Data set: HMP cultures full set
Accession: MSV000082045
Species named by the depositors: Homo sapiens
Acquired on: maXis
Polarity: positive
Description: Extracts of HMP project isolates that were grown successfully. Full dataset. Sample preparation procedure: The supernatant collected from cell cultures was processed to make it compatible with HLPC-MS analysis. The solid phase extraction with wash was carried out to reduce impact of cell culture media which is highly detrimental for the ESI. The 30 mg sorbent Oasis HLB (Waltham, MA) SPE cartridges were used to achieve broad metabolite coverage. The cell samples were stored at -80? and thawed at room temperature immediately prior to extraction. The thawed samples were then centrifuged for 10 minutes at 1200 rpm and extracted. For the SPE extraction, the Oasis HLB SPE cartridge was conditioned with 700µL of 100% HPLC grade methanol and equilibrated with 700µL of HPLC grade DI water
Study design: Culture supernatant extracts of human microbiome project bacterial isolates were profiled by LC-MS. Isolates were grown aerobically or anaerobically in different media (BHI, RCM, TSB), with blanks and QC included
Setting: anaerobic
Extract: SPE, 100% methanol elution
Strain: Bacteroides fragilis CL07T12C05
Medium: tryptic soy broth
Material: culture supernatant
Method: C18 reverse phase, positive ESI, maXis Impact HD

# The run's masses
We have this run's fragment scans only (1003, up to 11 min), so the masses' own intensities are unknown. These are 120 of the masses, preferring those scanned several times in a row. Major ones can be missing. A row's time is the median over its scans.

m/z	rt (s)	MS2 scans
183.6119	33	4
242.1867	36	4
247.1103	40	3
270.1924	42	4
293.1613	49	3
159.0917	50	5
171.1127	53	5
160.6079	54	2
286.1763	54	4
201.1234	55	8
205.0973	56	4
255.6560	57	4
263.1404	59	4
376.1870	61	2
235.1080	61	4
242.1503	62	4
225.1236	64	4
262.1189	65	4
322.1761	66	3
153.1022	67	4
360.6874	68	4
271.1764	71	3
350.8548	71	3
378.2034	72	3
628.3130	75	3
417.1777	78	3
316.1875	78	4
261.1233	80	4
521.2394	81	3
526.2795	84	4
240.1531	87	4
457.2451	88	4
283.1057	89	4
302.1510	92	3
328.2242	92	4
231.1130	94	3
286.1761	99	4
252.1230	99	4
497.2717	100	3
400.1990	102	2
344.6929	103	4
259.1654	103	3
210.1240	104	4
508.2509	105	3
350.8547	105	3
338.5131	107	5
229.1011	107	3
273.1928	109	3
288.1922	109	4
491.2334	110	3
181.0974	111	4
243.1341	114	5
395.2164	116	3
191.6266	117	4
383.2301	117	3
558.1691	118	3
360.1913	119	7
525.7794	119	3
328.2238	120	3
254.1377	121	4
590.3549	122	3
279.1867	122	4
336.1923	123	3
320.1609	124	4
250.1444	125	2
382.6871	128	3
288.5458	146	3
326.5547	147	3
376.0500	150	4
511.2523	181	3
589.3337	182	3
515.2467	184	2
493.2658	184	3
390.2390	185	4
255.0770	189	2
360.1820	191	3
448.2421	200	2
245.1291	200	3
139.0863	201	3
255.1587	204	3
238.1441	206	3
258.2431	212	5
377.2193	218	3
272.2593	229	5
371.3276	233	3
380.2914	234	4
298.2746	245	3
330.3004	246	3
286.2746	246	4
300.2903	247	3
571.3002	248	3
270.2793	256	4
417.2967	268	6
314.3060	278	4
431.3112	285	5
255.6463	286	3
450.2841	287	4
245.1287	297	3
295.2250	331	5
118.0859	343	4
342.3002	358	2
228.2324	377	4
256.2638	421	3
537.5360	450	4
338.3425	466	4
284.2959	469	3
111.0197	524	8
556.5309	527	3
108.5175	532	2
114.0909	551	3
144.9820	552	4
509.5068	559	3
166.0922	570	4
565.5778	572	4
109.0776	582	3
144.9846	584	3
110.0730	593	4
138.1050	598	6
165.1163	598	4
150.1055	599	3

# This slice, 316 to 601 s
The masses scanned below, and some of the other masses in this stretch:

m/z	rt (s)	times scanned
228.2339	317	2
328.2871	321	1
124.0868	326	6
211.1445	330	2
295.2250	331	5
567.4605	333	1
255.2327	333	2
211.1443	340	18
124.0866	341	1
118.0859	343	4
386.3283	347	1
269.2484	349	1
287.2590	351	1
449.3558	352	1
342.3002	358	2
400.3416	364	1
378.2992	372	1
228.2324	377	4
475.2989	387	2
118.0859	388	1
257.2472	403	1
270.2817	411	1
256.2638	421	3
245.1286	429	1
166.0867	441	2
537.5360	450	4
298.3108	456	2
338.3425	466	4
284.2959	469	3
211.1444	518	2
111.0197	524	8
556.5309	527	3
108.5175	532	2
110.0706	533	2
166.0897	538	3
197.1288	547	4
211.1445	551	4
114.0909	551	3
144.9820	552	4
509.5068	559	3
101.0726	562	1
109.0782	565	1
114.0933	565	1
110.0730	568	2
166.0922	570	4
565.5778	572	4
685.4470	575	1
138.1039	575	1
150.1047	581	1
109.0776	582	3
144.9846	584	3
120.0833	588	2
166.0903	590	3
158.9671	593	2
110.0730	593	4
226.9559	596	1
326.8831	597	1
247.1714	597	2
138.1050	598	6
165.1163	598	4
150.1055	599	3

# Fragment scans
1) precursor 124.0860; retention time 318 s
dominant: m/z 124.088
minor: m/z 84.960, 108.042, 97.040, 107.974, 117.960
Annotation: Ion formula C6H10N3+; adduct and structure open. This scan alone may not settle the call.

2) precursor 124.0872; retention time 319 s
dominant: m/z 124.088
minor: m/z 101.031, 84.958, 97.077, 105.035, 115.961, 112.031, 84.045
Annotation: Ion formula C6H10N3+; adduct and structure open. This scan alone may not settle the call.

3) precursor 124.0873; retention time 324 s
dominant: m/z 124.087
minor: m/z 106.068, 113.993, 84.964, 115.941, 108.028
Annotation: Best ion formula, uncertain: C6H10N3+.

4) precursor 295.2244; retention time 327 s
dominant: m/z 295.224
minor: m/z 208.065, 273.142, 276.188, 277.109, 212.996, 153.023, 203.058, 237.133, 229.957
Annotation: Ion formula C16H32NaO3+; adduct and structure open. Another ion of the same compound would help confirm this.

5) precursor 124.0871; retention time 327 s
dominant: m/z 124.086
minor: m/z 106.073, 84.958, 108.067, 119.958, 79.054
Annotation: Best ion formula, uncertain: C6H10N3+.

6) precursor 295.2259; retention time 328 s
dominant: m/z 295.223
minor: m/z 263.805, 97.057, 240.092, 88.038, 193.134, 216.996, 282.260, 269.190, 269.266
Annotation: Best ion formula, uncertain: C16H32NaO3+. Another ion of the same compound would help confirm this.

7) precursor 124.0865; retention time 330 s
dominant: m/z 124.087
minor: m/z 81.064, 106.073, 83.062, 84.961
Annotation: Ion formula C6H10N3+; adduct and structure open. This scan alone may not settle the call.

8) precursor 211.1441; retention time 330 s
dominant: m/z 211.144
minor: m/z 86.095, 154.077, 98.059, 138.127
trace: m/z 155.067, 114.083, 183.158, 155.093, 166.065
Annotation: Likely formula C11H18N2O2 ([M+H]+, ion C11H19N2O2+).

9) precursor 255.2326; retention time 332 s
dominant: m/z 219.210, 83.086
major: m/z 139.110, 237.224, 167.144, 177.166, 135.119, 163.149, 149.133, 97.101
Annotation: Ion formula C16H31O2+; adduct and structure open.
Annotated peaks: 83.086 = C6H11+ (C10H20O2 lost); 97.101 = C7H13+ (C9H18O2 lost); 139.110 = C9H15O+ (C7H16O lost); 219.210 = C16H27+ (2 H2O lost)

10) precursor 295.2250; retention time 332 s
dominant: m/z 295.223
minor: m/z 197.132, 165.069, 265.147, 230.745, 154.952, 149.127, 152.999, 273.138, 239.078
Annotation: Ion formula C16H32NaO3+; adduct and structure open. Another ion of the same compound would help confirm this.

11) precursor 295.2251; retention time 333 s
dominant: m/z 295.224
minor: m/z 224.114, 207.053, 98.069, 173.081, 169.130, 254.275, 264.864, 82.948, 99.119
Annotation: Ion formula C16H32NaO3+; adduct and structure open. Another ion of the same compound would help confirm this.

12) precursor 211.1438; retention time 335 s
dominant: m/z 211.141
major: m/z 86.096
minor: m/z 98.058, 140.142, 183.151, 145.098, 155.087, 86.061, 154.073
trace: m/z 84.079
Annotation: Low-mass fragments fit 140.142 C9H18N+, 86.096 C5H12N+, 86.061 C4H8NO+. Possible markers: 86.096 (leucine or isoleucine immonium).

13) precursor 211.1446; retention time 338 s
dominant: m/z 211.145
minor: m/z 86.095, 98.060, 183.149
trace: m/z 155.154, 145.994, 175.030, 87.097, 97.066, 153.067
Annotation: Likely formula C11H18N2O2 ([M+H]+, ion C11H19N2O2+).

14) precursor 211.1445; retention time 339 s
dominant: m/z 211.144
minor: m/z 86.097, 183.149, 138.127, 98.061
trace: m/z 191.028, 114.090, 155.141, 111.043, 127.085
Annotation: [M+H]+ of C11H18N2O2; a weak lead is Cyclo(proline-leucine), CC(C)CC1NC(=O)C2CCCN2C1=O or something close to it. Class: Carboxylic acids and derivatives.
Possible structures for C11H18N2O2 [M+H]+ (probability): Cyclo(proline-leucine), CC(C)CC1NC(=O)C2CCCN2C1=O, p=0.43; CCCCC1NC(=O)C2CCCN2C1=O, p=0.13; none of these, p=0.44
Annotated peaks: 86.097 = C5H12N+ (C6H7NO2 lost); 98.061 = C5H8NO+ (C6H11NO lost); 138.127 = C9H16N+ (C2H3NO2 lost); 183.149 = C10H19N2O+ (CO lost); 211.144 = precursor

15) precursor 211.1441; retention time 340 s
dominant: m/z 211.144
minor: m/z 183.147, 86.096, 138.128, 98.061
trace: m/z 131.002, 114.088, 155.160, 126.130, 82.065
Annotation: Likely formula C11H18N2O2 ([M+H]+, ion C11H19N2O2+).

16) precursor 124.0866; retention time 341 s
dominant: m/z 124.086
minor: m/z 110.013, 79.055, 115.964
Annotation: Likely formula C6H9N3 ([M+H]+, ion C6H10N3+).

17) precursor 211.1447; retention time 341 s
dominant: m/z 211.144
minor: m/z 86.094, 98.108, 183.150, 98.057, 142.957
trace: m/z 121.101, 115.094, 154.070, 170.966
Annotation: Ion formula C11H19N2O2+; adduct and structure open.

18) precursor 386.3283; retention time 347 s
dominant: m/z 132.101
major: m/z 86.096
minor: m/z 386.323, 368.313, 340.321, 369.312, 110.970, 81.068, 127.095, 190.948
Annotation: Ion formula C22H44NO4+; adduct and structure open. Class: Carboxylic acids and derivatives.
Annotated peaks: 86.096 = C5H12N+; 132.101 = C6H14NO2+; 340.321 = C21H42NO2+ (CH2O2 lost); 368.313 = C22H42NO3+ (H2O lost); 386.323 = precursor

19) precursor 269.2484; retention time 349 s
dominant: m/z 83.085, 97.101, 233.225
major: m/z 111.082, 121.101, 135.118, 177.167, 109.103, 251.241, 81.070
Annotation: Ion formula C17H33O2+; adduct and structure open.
Annotated peaks: 81.070 = C6H9+ (C11H24O2 lost); 83.085 = C6H11+ (C11H22O2 lost); 97.101 = C7H13+ (C10H20O2 lost); 111.082 = C7H11O+ (C10H22O lost); 121.101 = C9H13+; 135.118 = C10H15+; 233.225 = C17H29+ (2 H2O lost)

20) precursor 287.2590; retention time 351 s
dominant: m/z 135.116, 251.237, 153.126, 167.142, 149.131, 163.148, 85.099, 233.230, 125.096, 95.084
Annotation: Likely formula C17H34O3 ([M+H]+, ion C17H35O3+). Class: Fatty Acyls.
Annotated peaks: 125.096 = C8H13O+; 135.116 = C10H15+; 149.131 = C11H17+; 153.126 = C10H17O+; 251.237 = C17H31O+ (2 H2O lost)

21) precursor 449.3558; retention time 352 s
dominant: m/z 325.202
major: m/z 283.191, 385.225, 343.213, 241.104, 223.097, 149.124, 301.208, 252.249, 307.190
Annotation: Unknown.

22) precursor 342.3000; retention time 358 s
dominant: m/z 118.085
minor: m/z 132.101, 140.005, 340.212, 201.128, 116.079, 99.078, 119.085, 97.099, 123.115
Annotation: Ion formula C20H40NO3+; adduct and structure open. Class: Carboxylic acids and derivatives.
Annotated peaks: 118.085 = C5H12NO2+; 119.085 = C9H11+; 123.115 = C9H15+; 132.101 = C6H14NO2+

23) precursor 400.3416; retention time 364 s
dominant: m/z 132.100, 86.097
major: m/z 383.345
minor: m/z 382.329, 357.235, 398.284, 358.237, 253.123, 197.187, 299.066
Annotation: Ion formula C23H46NO4+; adduct and structure open. Much of the strong signal is not assigned to this ion.

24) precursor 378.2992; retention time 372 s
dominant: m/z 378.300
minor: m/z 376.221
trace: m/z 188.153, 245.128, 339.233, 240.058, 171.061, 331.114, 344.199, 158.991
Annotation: Best ion formula, uncertain: C21H41NNaO3+. Another ion of the same compound would help confirm this.

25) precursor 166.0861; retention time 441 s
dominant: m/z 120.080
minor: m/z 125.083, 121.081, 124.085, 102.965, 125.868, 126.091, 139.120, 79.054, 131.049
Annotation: Ion formula C9H12NO2+; adduct and structure open.
Possible structures (probability): Cinnamic acid, O=C(O)C=Cc1ccccc1 as [M+NH4]+, p=0.25; Phenylalanine, NC(Cc1ccccc1)C(=O)O as [M+H]+, p=0.10; none of these, p=0.65
Annotated peaks: 79.054 = C6H7+ (C3H5NO2 lost); 120.080 = C8H10N+ (CH2O2 lost); 131.049 = C9H7O+ (H2O + NH3 lost)

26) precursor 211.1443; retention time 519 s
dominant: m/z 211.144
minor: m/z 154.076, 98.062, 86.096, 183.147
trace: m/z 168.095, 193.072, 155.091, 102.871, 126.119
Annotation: Best ion formula, uncertain: C11H19N2O2+.

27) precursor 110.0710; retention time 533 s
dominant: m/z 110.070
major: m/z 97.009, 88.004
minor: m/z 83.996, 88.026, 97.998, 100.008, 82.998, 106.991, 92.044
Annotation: Ion formula C5H8N3+; adduct and structure open. This scan alone may not settle the call.

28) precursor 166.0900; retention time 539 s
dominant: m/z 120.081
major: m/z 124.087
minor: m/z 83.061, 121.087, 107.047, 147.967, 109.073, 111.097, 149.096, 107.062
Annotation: Not annotated.

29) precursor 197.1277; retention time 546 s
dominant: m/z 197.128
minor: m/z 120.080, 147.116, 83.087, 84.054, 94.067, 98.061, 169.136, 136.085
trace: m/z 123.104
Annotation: Best ion formula, uncertain: C10H17N2O2+. This scan alone may not settle the call.

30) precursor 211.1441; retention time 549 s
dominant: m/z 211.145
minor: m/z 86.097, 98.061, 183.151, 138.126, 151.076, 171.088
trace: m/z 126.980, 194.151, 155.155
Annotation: [M+H]+ of C11H18N2O2; a weak lead is Cyclo(proline-leucine), CC(C)CC1NC(=O)C2CCCN2C1=O or something close to it. Class: Carboxylic acids and derivatives.
Possible structures for C11H18N2O2 [M+H]+ (probability): Cyclo(proline-leucine), CC(C)CC1NC(=O)C2CCCN2C1=O, p=0.43; CCCCC1NC(=O)C2CCCN2C1=O, p=0.10; none of these, p=0.47
Annotated peaks: 86.097 = C5H12N+ (C6H7NO2 lost); 98.061 = C5H8NO+ (C6H11NO lost); 138.126 = C9H16N+ (C2H3NO2 lost); 151.076 = C9H11O2+ (C2H8N2 lost); 155.155 = C9H19N2+ (C2O2 lost); 211.145 = precursor

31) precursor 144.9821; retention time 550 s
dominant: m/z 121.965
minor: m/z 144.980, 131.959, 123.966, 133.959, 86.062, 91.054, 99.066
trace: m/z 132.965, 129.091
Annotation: Reads as inorganic or metal-containing ion.

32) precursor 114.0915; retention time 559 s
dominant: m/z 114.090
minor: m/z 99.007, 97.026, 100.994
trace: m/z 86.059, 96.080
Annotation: Likely formula C6H11NO ([M+H]+, ion C6H12NO+).

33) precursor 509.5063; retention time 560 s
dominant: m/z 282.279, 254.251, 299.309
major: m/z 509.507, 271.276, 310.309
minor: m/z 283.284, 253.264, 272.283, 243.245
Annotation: Likely formula C32H64N2O2 ([M+H]+, ion C32H65N2O2+). Class: Fatty Acyls. This scan alone may not settle the call.
Possible structures for C32H64N2O2 [M+H]+ (probability): N-[2-(tetradecanoylamino)ethyl]hexadecanamide, CCCCCCCCCCCCCCCC(=O)NCCNC(=O)CCCCCCCCCCCCC, p=0.45; none of these, p=0.55
Annotated peaks: 253.264 = C16H33N2+; 271.276 = C16H35N2O+; 282.279 = C18H36NO+; 310.309 = C20H40NO+ (C12H25NO lost); 509.507 = precursor

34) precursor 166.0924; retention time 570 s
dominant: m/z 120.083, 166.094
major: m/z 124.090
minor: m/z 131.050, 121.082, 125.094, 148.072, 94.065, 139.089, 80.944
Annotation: No annotation.

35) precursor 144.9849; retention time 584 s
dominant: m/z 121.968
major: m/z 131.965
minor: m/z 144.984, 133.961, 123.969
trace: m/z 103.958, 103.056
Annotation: Reads as inorganic or metal-containing ion. This scan alone may not settle the call.

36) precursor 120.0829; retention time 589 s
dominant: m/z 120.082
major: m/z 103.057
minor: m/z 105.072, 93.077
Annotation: Best ion formula, uncertain: C5H14NS+.

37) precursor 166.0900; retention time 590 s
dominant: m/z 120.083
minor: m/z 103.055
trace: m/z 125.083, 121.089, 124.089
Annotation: Best ion formula, uncertain: C6H16NO2S+. This scan alone may not settle the call.
Annotated peaks: 120.083 = C5H14NS+ (CH2O2 lost)

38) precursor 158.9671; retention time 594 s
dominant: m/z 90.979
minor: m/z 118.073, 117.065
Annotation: Reads as inorganic or metal-containing ion. This scan alone may not settle the call.

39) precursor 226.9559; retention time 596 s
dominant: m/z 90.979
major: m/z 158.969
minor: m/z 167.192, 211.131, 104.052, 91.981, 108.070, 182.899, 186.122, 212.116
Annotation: Reads as inorganic or metal-containing ion. This scan alone may not settle the call.

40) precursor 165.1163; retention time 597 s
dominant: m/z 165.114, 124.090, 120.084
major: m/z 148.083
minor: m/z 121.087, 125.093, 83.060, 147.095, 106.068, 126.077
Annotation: Unknown.

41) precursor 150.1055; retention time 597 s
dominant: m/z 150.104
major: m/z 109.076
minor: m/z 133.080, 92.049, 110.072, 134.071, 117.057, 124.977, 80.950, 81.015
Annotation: No confident match or formula.

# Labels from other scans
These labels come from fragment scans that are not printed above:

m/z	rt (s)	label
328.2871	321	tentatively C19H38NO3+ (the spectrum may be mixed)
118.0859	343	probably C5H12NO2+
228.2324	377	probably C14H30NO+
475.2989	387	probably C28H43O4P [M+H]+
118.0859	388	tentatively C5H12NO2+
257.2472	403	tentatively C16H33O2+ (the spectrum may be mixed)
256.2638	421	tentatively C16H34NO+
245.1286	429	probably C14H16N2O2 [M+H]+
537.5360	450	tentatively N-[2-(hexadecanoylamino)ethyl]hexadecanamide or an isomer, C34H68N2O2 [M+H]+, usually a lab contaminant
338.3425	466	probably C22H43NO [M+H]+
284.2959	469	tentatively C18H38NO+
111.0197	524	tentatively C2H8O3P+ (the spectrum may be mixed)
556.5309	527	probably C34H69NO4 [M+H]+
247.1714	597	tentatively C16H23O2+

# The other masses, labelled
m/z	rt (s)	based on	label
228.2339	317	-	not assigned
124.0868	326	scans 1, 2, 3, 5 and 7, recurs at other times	probably C6H10N3+ (perhaps background, or a peak's tail)
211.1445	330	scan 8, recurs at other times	probably C11H18N2O2 [M+H]+ (perhaps background, or a peak's tail)
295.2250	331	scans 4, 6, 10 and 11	probably C16H32NaO3+
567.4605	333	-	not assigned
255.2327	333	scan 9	C16H31O2+
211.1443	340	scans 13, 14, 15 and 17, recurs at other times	tentatively Cyclo(proline-leucine) or an isomer, C11H18N2O2 [M+H]+ (perhaps background, or a peak's tail)
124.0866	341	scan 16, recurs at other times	probably C6H9N3 [M+H]+ (perhaps background, or a peak's tail)
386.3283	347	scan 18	C22H44NO4+
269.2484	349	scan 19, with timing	probably [M+H-H2O]+ of the molecule that gives 287.2590 (C17H34O3)
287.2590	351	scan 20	probably C17H34O3 [M+H]+
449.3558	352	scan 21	not assigned
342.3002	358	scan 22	C20H40NO3+
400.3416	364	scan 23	probably C23H46NO4+ (the spectrum may be mixed)
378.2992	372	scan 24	tentatively C21H41NNaO3+
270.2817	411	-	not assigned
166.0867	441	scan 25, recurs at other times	C9H12NO2+ (perhaps background, or a peak's tail)
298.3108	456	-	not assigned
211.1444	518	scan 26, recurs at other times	tentatively C11H19N2O2+ (perhaps background, or a peak's tail)
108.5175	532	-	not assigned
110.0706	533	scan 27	probably C5H8N3+
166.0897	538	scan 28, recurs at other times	not assigned (perhaps background, or a peak's tail)
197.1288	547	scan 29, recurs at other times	tentatively C10H17N2O2+ (perhaps background, or a peak's tail)
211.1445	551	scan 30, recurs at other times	tentatively Cyclo(proline-leucine) or an isomer, C11H18N2O2 [M+H]+ (perhaps background, or a peak's tail)
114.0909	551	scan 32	probably C6H11NO [M+H]+
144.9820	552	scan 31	probably an inorganic or metal-containing ion
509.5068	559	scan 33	probably C32H64N2O2 [M+H]+
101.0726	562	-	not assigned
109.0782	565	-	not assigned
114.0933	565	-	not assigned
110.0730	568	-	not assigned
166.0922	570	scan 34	not assigned
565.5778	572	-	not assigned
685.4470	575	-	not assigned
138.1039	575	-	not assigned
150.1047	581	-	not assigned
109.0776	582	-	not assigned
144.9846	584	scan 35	probably an inorganic or metal-containing ion
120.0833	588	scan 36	tentatively C5H14NS+
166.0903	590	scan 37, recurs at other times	tentatively C6H16NO2S+ (perhaps background, or a peak's tail)
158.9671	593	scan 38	probably an inorganic or metal-containing ion
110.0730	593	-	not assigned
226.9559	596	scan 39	probably an inorganic or metal-containing ion
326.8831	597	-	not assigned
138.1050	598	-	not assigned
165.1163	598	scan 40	not assigned
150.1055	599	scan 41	not assigned

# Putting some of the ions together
- At 351 s, 2 masses probably come from one molecule, C17H34O3: 287.2590 [M+H]+ and 269.2484 [M+H-H2O]+.